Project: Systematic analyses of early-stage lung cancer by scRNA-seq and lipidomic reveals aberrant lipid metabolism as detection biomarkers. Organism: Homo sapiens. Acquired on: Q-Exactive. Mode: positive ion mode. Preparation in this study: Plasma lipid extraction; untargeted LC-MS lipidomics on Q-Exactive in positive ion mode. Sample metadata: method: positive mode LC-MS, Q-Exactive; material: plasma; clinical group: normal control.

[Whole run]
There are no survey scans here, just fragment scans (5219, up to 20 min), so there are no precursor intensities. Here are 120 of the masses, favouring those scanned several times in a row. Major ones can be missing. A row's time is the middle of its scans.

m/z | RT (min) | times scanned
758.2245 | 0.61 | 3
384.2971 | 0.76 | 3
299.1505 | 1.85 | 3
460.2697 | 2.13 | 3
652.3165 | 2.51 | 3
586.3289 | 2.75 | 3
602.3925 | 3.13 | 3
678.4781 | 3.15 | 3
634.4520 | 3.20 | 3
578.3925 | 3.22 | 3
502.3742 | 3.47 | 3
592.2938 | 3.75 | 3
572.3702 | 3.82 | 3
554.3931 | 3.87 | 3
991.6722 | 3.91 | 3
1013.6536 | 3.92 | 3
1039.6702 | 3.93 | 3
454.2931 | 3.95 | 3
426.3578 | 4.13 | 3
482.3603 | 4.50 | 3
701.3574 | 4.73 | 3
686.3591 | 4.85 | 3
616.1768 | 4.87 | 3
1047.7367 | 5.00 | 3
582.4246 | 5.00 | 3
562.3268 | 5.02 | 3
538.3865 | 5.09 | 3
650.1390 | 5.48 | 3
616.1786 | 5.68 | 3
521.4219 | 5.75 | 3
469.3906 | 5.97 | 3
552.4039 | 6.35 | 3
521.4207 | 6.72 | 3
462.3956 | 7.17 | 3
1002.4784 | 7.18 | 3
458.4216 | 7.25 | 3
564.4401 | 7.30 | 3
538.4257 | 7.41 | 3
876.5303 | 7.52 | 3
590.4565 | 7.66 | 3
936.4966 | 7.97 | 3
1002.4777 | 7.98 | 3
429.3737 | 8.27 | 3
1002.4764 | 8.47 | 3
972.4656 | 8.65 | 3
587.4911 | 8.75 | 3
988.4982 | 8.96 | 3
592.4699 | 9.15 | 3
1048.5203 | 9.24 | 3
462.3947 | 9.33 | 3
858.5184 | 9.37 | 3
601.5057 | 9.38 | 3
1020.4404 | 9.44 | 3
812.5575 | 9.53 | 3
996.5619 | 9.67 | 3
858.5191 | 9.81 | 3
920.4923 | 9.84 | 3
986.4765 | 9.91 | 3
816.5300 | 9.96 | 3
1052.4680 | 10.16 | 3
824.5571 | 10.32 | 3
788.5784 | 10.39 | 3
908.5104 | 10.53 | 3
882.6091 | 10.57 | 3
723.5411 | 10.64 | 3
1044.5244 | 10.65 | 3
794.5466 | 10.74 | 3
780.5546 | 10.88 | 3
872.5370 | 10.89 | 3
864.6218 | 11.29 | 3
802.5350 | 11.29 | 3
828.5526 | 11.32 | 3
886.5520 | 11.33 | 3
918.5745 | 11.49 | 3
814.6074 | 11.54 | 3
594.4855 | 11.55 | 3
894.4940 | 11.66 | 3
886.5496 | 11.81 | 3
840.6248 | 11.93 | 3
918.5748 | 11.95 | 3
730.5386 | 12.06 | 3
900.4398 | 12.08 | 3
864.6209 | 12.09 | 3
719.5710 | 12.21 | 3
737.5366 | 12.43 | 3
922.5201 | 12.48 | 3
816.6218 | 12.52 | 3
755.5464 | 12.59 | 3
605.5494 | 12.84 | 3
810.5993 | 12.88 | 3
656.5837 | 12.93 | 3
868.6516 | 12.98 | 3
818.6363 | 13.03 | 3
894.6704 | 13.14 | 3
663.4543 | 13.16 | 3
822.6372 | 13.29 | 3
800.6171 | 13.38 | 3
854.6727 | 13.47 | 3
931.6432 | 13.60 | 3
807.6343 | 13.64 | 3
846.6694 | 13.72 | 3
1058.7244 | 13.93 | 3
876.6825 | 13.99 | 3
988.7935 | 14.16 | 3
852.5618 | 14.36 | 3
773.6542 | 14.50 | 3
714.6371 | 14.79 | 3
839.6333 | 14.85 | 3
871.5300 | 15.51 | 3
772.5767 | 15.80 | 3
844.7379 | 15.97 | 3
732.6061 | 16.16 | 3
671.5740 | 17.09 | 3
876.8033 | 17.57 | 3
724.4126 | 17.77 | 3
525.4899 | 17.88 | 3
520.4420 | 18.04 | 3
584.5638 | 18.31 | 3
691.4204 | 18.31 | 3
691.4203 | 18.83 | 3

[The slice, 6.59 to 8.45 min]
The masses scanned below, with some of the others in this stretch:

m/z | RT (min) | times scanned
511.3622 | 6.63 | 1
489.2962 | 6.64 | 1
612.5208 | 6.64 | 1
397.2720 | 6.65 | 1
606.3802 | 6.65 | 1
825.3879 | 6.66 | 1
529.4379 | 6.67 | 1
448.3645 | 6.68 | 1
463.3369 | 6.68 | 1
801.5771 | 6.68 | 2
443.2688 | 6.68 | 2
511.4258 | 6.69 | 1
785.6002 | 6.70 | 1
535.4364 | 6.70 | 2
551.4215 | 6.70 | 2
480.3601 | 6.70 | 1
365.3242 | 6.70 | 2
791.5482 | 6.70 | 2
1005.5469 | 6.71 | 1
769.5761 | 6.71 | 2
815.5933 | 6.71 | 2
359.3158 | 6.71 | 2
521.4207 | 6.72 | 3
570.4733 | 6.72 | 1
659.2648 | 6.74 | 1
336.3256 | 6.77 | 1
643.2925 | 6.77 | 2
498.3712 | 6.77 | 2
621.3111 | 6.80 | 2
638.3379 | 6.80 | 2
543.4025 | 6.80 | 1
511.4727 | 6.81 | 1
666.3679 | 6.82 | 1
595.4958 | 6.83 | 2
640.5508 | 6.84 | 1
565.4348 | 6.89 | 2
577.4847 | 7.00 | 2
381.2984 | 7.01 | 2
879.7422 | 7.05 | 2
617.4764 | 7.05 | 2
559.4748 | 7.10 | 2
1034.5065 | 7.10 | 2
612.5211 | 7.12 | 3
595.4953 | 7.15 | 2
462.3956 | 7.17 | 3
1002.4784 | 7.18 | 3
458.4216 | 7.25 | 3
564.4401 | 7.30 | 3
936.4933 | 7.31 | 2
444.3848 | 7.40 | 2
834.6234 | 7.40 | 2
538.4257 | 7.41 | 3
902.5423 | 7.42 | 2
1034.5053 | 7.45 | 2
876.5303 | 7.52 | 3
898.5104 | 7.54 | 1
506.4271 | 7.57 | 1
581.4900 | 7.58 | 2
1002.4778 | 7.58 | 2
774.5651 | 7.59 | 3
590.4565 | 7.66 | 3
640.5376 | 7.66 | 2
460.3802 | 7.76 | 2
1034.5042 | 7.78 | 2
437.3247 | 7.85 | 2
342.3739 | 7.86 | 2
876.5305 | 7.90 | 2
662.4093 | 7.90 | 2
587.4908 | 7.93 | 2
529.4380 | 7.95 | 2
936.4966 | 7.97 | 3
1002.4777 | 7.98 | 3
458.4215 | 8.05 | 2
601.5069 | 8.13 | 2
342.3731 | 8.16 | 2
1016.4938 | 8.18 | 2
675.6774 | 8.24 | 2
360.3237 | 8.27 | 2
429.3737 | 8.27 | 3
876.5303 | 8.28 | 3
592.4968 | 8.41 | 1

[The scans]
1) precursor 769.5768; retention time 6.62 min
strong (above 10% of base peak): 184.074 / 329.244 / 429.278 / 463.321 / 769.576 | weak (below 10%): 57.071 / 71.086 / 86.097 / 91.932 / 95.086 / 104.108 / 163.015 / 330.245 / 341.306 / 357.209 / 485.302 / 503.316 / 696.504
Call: Low-mass fragments fit 104.108 C5H14NO+, 95.086 C7H11+, 86.097 C5H12N+, 71.086 C5H11+, 57.071 C4H9+.

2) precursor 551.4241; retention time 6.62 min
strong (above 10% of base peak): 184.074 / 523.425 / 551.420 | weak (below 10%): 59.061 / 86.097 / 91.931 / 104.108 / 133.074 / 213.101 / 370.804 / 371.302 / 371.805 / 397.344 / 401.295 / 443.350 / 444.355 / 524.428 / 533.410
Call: Ion formula probably C28H60N2O6P+. (p = 0.75).
Annotated peaks: m/z 551.420 C28H60N2O6P+ (precursor); m/z 533.410 C28H58N2O5P+ (loss of H2O); m/z 523.425 C27H60N2O5P+ (loss of CO); m/z 397.344 C23H45N2O3+; m/z 213.101 C6H18N2O4P+; m/z 104.108 C5H14NO+; m/z 86.097 C5H12N+; m/z 59.061 C2H7N2+
Candidates for C28H59N2O6P [M+H]+, with the chance of each: 0.17 CCCCCCCCCCCCCCCCCC(=O)NCC(COP(=O)([O-])OCC[N+](C)(C)C)OCC; 0.83 none of these

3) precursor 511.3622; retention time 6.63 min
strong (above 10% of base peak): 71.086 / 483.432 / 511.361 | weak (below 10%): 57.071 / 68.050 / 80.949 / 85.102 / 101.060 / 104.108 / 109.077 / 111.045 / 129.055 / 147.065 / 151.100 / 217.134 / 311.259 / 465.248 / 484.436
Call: Low-mass fragments fit 109.077 C6H9N2+, 104.108 C5H14NO+, 85.102 C6H13+, 71.086 C5H11+, 68.050 C4H6N+, 57.071 C4H9+.

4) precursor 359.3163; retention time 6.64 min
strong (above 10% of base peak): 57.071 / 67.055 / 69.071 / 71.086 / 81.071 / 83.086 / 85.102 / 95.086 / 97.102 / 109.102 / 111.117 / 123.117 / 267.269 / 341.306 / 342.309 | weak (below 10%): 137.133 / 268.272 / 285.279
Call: C21H42O4, seen as [M+H]+: MG 18:0. (monoacylglycerol).
Annotated peaks: m/z 341.306 C21H41O3+ (loss of H2O); m/z 285.279 C18H37O2+ (loss of C3H6O2); m/z 267.269 C18H35O+ (loss of C3H8O3); m/z 137.133 C10H17+; m/z 123.117 C9H15+; m/z 111.117 C8H15+; m/z 109.102 C8H13+; m/z 97.102 C7H13+; m/z 95.086 C7H11+; m/z 85.102 C6H13+; m/z 83.086 C6H11+; m/z 81.071 C6H9+; m/z 71.086 C5H11+; m/z 69.071 C5H9+; m/z 67.055 C5H7+; m/z 57.071 C4H9+

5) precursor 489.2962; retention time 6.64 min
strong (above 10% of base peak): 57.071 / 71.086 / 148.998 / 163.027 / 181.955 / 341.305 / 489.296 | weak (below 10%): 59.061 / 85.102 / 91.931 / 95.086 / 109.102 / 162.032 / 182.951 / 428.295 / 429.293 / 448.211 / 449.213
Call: Ion C23H47NaO7P+, likely [M+Na]+ of C23H47O7P; structure open. (p = 0.94). Class: Glycerophospholipids.
Annotated peaks: m/z 489.296 C23H47NaO7P+ (precursor); m/z 341.305 C21H41O3+ (loss of C2H6NaO4P); m/z 148.998 C2H7NaO4P+; m/z 109.102 C8H13+; m/z 95.086 C7H11+; m/z 85.102 C6H13+; m/z 71.086 C5H11+; m/z 57.071 C4H9+
Candidates for C23H47O7P [M+Na]+, with the chance of each: 0.13 CCCCCCCCCCCCCCCCCC(=O)OCC(O)COP(=O)(OC)OC (in silico); 0.07 CCCCCCCCCCCCCCCCCC(=O)OCC(O)COP(=O)(O)OCC (in silico); 0.80 none of these

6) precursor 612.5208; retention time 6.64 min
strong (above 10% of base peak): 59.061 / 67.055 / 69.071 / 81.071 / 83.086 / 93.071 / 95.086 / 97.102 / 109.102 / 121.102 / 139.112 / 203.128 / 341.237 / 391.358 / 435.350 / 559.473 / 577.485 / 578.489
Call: Ion formula probably C36H70NO6+. (p = 0.53).
Annotated peaks: m/z 577.485 C36H65O5+ (loss of H2O + NH3); m/z 559.473 C36H63O4+ (loss of 2 H2O + NH3); m/z 391.358 C26H47O2+; m/z 341.237 C19H33O5+; m/z 203.128 C10H19O4+; m/z 139.112 C9H15O+; m/z 121.102 C9H13+; m/z 109.102 C8H13+; m/z 97.102 C7H13+; m/z 95.086 C7H11+; m/z 93.071 C7H9+; m/z 83.086 C6H11+; m/z 81.071 C6H9+; m/z 69.071 C5H9+; m/z 67.055 C5H7+

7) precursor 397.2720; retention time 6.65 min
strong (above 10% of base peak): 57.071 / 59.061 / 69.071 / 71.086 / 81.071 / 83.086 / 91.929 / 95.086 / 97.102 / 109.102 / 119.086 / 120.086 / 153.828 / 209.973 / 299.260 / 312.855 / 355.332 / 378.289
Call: Appears at about the same time as scan 4, and the two masses fit one molecule, C21H42O4, as [M+H]+ there and [M+K]+ here. So this ion is probably C21H42KO4+.

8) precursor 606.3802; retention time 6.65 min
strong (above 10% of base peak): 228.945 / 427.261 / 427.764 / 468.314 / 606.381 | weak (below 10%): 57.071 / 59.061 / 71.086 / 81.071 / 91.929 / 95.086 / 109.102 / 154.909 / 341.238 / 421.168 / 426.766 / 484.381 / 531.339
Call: Low-mass fragments fit 109.102 C8H13+, 95.086 C7H11+, 81.071 C6H9+, 71.086 C5H11+, 59.061 C2H7N2+, 57.071 C4H9+.

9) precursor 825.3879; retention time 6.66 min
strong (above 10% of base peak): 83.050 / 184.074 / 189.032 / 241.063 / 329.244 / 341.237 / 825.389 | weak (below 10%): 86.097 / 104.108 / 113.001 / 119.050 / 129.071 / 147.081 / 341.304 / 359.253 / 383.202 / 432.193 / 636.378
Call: Low-mass fragments fit 129.071 C10H9+, 104.108 C5H14NO+, 86.097 C5H12N+.

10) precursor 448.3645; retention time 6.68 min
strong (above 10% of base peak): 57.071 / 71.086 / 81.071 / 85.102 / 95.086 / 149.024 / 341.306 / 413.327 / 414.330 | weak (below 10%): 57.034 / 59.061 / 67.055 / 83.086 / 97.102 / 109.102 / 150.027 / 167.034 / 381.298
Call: Ion formula probably C24H50NO6+.
Annotated peaks: m/z 413.327 C24H45O5+ (loss of H2O + NH3); m/z 341.306 C21H41O3+ (loss of C3H9NO3); m/z 109.102 C8H13+; m/z 97.102 C7H13+; m/z 95.086 C7H11+; m/z 85.102 C6H13+; m/z 83.086 C6H11+; m/z 81.071 C6H9+; m/z 71.086 C5H11+; m/z 67.055 C5H7+; m/z 57.071 C4H9+; m/z 57.034 C3H5O+

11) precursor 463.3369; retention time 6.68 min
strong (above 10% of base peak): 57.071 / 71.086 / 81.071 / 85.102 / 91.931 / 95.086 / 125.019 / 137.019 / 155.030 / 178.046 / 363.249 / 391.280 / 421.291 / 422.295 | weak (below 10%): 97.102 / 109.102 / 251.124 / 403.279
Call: Precursor loses C3H6 to 421.291. Low-mass fragments fit 97.102 C7H13+, 95.086 C7H11+, 85.102 C6H13+, 81.071 C6H9+, 71.086 C5H11+, 57.071 C4H9+.

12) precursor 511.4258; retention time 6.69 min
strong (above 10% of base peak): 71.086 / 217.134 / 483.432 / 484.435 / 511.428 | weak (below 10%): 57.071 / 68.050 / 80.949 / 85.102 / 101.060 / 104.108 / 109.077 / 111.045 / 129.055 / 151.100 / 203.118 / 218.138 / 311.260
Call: Ion formula probably C33H55N2O2+. (p = 0.74).
Annotated peaks: m/z 511.428 C33H55N2O2+ (precursor); m/z 483.432 C32H55N2O+ (loss of CO); m/z 217.134 C13H17N2O+; m/z 109.077 C6H9N2+; m/z 101.060 C5H9O2+; m/z 85.102 C6H13+; m/z 71.086 C5H11+; m/z 68.050 C4H6N+; m/z 57.071 C4H9+

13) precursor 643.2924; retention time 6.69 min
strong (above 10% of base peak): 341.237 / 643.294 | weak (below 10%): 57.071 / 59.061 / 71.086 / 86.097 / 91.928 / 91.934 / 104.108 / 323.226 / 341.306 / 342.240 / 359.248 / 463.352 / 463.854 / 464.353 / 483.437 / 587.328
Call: Low-mass fragments fit 104.108 C5H14NO+, 86.097 C5H12N+, 71.086 C5H11+, 59.061 C2H7N2+, 57.071 C4H9+.

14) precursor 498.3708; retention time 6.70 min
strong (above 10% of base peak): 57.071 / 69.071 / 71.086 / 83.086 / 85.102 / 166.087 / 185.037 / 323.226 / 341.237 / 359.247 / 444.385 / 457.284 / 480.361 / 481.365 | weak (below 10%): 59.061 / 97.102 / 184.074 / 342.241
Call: Precursor loses H2O to 480.361. Low-mass fragments fit 97.102 C7H13+, 85.102 C6H13+, 83.086 C6H11+, 71.086 C5H11+, 69.071 C5H9+, 59.061 C2H7N2+, 57.071 C4H9+. Formula candidates: C30H48N3O3+, score 0.34.

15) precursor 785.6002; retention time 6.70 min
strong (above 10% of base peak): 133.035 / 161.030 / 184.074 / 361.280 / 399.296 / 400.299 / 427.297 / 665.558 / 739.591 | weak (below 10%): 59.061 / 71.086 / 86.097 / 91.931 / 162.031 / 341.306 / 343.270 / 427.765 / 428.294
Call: Low-mass fragments fit 86.097 C5H12N+, 71.086 C5H11+, 59.061 C2H7N2+.

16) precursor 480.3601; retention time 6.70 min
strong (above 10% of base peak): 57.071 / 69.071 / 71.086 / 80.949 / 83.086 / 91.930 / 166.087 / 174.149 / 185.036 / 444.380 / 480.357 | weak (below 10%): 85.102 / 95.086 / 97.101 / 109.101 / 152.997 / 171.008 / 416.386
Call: Low-mass fragments fit 97.101 C7H13+, 85.102 C6H13+, 83.086 C6H11+, 71.086 C5H11+, 69.071 C5H9+, 57.071 C4H9+.

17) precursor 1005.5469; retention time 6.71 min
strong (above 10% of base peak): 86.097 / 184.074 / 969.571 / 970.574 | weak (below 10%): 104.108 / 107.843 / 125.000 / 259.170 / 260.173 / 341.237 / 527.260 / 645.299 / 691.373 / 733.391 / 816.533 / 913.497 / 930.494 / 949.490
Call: Precursor loses HCl to 969.571. Low-mass fragments fit 86.097 C5H12N+.

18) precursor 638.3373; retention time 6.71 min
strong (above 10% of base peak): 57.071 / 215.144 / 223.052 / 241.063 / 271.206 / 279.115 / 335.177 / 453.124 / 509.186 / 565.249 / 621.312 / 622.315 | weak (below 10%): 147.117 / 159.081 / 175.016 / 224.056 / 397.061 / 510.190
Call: [M+NH4]+ of C33H50O7P2; best candidate, uncertain: CC(C)(C)c1ccc(OP2OCC3(CO2)COP(=O)(Oc2ccc(C(C)(C)C)cc2C(C)(C)C)OC3)c(C(C)(C)C)c1. (p = 0.55).
Annotated peaks: m/z 621.312 C33H51O7P2+ (loss of NH3); m/z 565.249 C29H43O7P2+ (loss of C4H11N); m/z 509.186 C25H35O7P2+ (loss of C8H19N); m/z 453.124 C21H27O7P2+ (loss of C12H27N); m/z 397.061 C17H19O7P2+; m/z 271.206 C19H27O+; m/z 241.063 C11H14O4P+; m/z 215.144 C15H19O+; m/z 175.016 C6H8O4P+; m/z 159.081 C11H11O+; m/z 147.117 C11H15+; m/z 57.071 C4H9+
Candidates for C33H50O7P2 [M+NH4]+, with the chance of each: 0.55 CC(C)(C)c1ccc(OP2OCC3(CO2)COP(=O)(Oc2ccc(C(C)(C)C)cc2C(C)(C)C)OC3)c(C(C)(C)C)c1; 0.45 none of these

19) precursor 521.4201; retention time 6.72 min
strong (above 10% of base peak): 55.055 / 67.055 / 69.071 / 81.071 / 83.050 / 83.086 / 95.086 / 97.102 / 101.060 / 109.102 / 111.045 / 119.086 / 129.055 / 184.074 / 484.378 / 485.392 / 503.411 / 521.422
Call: Precursor loses H2O to 503.411. Low-mass fragments fit 119.086 C9H11+, 109.102 C8H13+, 97.102 C7H13+, 95.086 C7H11+, 83.086 C6H11+, 81.071 C6H9+, 69.071 C5H9+, 67.055 C5H7+, 55.055 C4H7+.

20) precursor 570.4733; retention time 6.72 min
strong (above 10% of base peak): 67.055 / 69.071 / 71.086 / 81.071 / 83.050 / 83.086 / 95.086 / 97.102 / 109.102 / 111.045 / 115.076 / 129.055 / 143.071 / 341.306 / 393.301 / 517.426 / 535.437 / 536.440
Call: Precursor loses H2O + NH3 to 535.437. Formula candidates: C33H64NO6+, score 0.65. Top candidate: [M+NH4]+ of C33H60O6. If C33H64NO6+: peaks explained: 535.437 C33H59O5+, 517.426 C33H57O4+, 341.306 C21H41O3+, 143.071 C7H11O3+, 129.055 C6H9O3+, 115.076 C6H11O2+, 111.045 C6H7O2+, 109.102 C8H13+, 97.102 C7H13+, 95.086 C7H11+, 83.086 C6H11+, 83.050 C5H7O+, 81.071 C6H9+, 71.086 C5H11+, 69.071 C5H9+, 67.055 C5H7+.

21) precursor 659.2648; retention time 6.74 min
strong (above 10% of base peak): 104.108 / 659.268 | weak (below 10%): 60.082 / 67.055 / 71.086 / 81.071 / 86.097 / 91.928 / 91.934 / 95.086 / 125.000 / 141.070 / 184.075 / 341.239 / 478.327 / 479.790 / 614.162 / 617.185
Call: Comes out with scan 18, and the two masses fit one molecule, C33H50O7P2, as [M+NH4]+ there and [M+K]+ here. From this scan alone: Low-mass fragments fit 104.108 C5H14NO+, 95.086 C7H11+, 86.097 C5H12N+, 71.086 C5H11+, 67.055 C5H7+.

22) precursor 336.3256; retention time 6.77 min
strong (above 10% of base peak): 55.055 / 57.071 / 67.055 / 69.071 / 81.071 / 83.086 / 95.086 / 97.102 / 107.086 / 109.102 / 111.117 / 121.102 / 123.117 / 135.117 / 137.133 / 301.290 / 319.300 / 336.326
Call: Tentatively the lipid FA 22:2 amide (C22H41NO, [M+H]+). (p = 0.92).
Annotated peaks: m/z 336.326 C22H42NO+ (precursor); m/z 319.300 C22H39O+ (loss of NH3); m/z 301.290 C22H37+ (loss of H2O + NH3); m/z 137.133 C10H17+ (loss of C12H25NO); m/z 135.117 C10H15+; m/z 123.117 C9H15+; m/z 121.102 C9H13+; m/z 111.117 C8H15+; m/z 109.102 C8H13+; m/z 107.086 C8H11+; m/z 97.102 C7H13+; m/z 95.086 C7H11+; m/z 83.086 C6H11+; m/z 81.071 C6H9+; m/z 69.071 C5H9+; m/z 67.055 C5H7+; m/z 57.071 C4H9+; m/z 55.055 C4H7+

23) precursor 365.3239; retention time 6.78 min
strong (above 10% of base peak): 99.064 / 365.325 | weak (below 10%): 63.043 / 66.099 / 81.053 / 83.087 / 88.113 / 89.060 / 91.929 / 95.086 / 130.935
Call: Low-mass fragments fit 95.086 C7H11+, 89.060 C4H9O2+, 88.113 C5H14N+, 83.087 C6H11+.

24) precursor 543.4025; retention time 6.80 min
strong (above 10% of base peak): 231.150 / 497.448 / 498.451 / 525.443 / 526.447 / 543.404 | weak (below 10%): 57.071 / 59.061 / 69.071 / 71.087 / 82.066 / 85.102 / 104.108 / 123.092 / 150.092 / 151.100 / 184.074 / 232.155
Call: Ion formula probably C32H56NaO5+. This ion alone may not settle the call. Some main peaks are unassigned, so the spectrum may be mixed.

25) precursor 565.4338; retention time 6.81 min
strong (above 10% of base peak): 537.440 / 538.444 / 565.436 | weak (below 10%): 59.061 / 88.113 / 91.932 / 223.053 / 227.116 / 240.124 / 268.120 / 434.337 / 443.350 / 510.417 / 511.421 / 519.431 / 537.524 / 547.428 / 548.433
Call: Precursor loses H2O to 547.428, CO to 537.440. Low-mass fragments fit 88.113 C5H14N+, 59.061 C2H7N2+. Formula candidates: C31H57N4O5+, score 0.18.

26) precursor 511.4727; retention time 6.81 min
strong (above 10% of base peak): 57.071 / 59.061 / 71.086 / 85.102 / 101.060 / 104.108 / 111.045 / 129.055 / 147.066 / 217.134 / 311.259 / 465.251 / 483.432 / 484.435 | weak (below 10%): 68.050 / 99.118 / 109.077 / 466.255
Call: Ion formula C32H63O4+; adduct and structure open. (p = 0.99). Class: Fatty Acyls.
Annotated peaks: m/z 311.259 C19H35O3+; m/z 147.066 C6H11O4+; m/z 129.055 C6H9O3+; m/z 111.045 C6H7O2+; m/z 101.060 C5H9O2+; m/z 99.118 C7H15+; m/z 85.102 C6H13+; m/z 71.086 C5H11+; m/z 57.071 C4H9+

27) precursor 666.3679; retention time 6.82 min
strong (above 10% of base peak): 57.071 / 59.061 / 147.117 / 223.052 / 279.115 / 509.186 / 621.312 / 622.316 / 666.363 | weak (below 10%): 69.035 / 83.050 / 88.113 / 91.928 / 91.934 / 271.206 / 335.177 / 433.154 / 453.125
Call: Precursor loses C2H7N to 621.312. Low-mass fragments fit 59.061 C2H7N2+, 57.071 C4H9+.

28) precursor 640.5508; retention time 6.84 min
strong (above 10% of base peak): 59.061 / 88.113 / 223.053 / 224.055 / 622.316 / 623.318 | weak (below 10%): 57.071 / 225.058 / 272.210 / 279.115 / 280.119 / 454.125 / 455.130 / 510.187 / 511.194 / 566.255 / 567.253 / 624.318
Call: Low-mass fragments fit 88.113 C5H14N+, 59.061 C2H7N2+, 57.071 C4H9+.

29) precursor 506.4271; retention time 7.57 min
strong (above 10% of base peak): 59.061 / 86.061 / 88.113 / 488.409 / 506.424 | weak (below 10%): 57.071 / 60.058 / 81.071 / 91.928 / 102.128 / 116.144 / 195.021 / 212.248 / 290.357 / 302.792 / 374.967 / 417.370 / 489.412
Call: Low-mass fragments fit 88.113 C5H14N+, 86.061 C4H8NO+, 59.061 C2H7N2+.

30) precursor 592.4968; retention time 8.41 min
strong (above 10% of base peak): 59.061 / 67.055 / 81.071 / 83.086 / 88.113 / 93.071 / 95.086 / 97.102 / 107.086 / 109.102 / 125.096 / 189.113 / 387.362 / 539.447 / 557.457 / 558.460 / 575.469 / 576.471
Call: Ion formula probably C36H66NO5+. (p = 0.77).
Annotated peaks: m/z 575.469 C36H63O5+ (loss of NH3); m/z 557.457 C36H61O4+ (loss of H2O + NH3); m/z 539.447 C36H59O3+ (loss of 2 H2O + NH3); m/z 387.362 C27H47O+; m/z 189.113 C9H17O4+; m/z 125.096 C8H13O+; m/z 109.102 C8H13+; m/z 107.086 C8H11+; m/z 97.102 C7H13+; m/z 95.086 C7H11+; m/z 93.071 C7H9+; m/z 83.086 C6H11+; m/z 81.071 C6H9+; m/z 67.055 C5H7+

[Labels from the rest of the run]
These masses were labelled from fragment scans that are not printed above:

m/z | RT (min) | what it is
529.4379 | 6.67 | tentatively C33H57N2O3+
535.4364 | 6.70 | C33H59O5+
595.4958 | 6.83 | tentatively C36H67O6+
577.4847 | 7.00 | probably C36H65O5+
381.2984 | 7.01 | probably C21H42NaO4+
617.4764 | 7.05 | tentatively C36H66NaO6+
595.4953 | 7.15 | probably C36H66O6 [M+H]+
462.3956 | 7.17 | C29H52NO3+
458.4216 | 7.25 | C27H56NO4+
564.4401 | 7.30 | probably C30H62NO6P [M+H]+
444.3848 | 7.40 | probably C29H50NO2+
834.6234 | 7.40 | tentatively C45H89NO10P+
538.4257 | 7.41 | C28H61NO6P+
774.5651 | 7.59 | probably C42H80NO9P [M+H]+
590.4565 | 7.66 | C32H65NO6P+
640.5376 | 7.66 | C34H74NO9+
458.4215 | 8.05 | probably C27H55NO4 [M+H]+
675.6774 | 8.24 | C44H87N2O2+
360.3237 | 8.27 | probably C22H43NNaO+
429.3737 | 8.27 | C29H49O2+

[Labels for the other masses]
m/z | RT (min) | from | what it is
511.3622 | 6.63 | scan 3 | unknown
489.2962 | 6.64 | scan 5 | probably C23H47O7P [M+Na]+
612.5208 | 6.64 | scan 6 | tentatively C36H70NO6+
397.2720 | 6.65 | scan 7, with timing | probably [M+K]+ of the molecule that gives 359.3158 (putatively MG 18:0)
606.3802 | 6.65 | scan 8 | unknown
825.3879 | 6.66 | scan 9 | unknown
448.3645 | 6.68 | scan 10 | tentatively C24H50NO6+
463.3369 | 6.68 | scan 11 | unknown
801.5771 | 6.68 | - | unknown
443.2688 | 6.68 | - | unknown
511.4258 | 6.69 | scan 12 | tentatively C33H55N2O2+
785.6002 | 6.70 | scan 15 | unknown
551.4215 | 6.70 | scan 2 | tentatively C28H60N2O6P+
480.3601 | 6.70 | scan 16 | unknown
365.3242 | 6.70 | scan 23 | unknown
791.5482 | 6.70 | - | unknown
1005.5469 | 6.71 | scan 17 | unknown
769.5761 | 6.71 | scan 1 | unknown
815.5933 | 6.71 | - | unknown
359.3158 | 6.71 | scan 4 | putatively MG 18:0, C21H42O4 [M+H]+
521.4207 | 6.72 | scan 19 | unknown
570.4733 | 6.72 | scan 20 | unknown
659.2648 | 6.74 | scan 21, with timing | probably [M+K]+ of the molecule that gives 638.3379 (C33H50O7P2), usually a lab contaminant
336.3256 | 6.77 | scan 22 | tentatively FA 22:2 amide, C22H41NO [M+H]+, usually a lab contaminant
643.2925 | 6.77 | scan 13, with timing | probably [M+Na]+ of the molecule that gives 638.3379 (C33H50O7P2), usually a lab contaminant
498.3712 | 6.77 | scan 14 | unknown
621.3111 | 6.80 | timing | probably [M+H]+ of the molecule that gives 638.3379 (C33H50O7P2), usually a lab contaminant
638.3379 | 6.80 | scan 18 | tentatively CC(C)(C)c1ccc(OP2OCC3(CO2)COP(=O)(Oc2ccc(C(C)(C)C)cc2C(C)(C)C)OC3)c(C(C)(C)C)c1, C33H50O7P2 [M+NH4]+, usually a lab contaminant
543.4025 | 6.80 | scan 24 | tentatively C32H56NaO5+ (the spectrum may be mixed)
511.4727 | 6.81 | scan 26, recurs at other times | C32H63O4+ (perhaps background, or a peak's tail)
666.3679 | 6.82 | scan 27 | unknown
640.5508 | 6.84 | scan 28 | unknown
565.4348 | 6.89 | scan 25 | unknown
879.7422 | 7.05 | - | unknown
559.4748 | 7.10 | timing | probably [M+H-2H2O]+ of the molecule that gives 595.4953 (C36H66O6)
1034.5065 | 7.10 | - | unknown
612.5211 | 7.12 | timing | probably [M+NH4]+ of the molecule that gives 595.4953 (C36H66O6)
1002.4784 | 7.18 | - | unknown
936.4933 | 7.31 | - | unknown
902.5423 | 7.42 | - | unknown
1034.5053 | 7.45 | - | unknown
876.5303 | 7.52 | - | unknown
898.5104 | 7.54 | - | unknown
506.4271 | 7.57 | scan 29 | unknown
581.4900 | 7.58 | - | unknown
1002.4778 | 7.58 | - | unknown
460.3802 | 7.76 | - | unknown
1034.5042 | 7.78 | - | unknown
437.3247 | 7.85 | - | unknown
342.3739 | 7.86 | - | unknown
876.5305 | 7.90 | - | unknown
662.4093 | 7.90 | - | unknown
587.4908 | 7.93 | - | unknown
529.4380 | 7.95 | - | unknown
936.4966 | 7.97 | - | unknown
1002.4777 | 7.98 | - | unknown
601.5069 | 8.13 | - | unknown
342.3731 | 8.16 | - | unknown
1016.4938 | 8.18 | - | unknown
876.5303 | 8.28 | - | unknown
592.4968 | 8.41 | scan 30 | tentatively C36H66NO5+

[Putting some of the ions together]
- At 6.71 min, 2 masses probably come from one molecule, putatively MG 18:0 (C21H42O4): 359.3158 [M+H]+ and 397.2720 [M+K]+.
- At 6.80 min, 4 masses probably come from one molecule, tentatively CC(C)(C)c1ccc(OP2OCC3(CO2)COP(=O)(Oc2ccc(C(C)(C)C)cc2C(C)(C)C)OC3)c(C(C)(C)C)c1 (C33H50O7P2), usually a lab contaminant: 638.3379 [M+NH4]+, 621.3111 [M+H]+, 643.2925 [M+Na]+ and 659.2648 [M+K]+.
- At 7.15 min, 3 masses probably come from one molecule, C36H66O6: 595.4953 [M+H]+, 612.5211 [M+NH4]+ and 559.4748 [M+H-2H2O]+.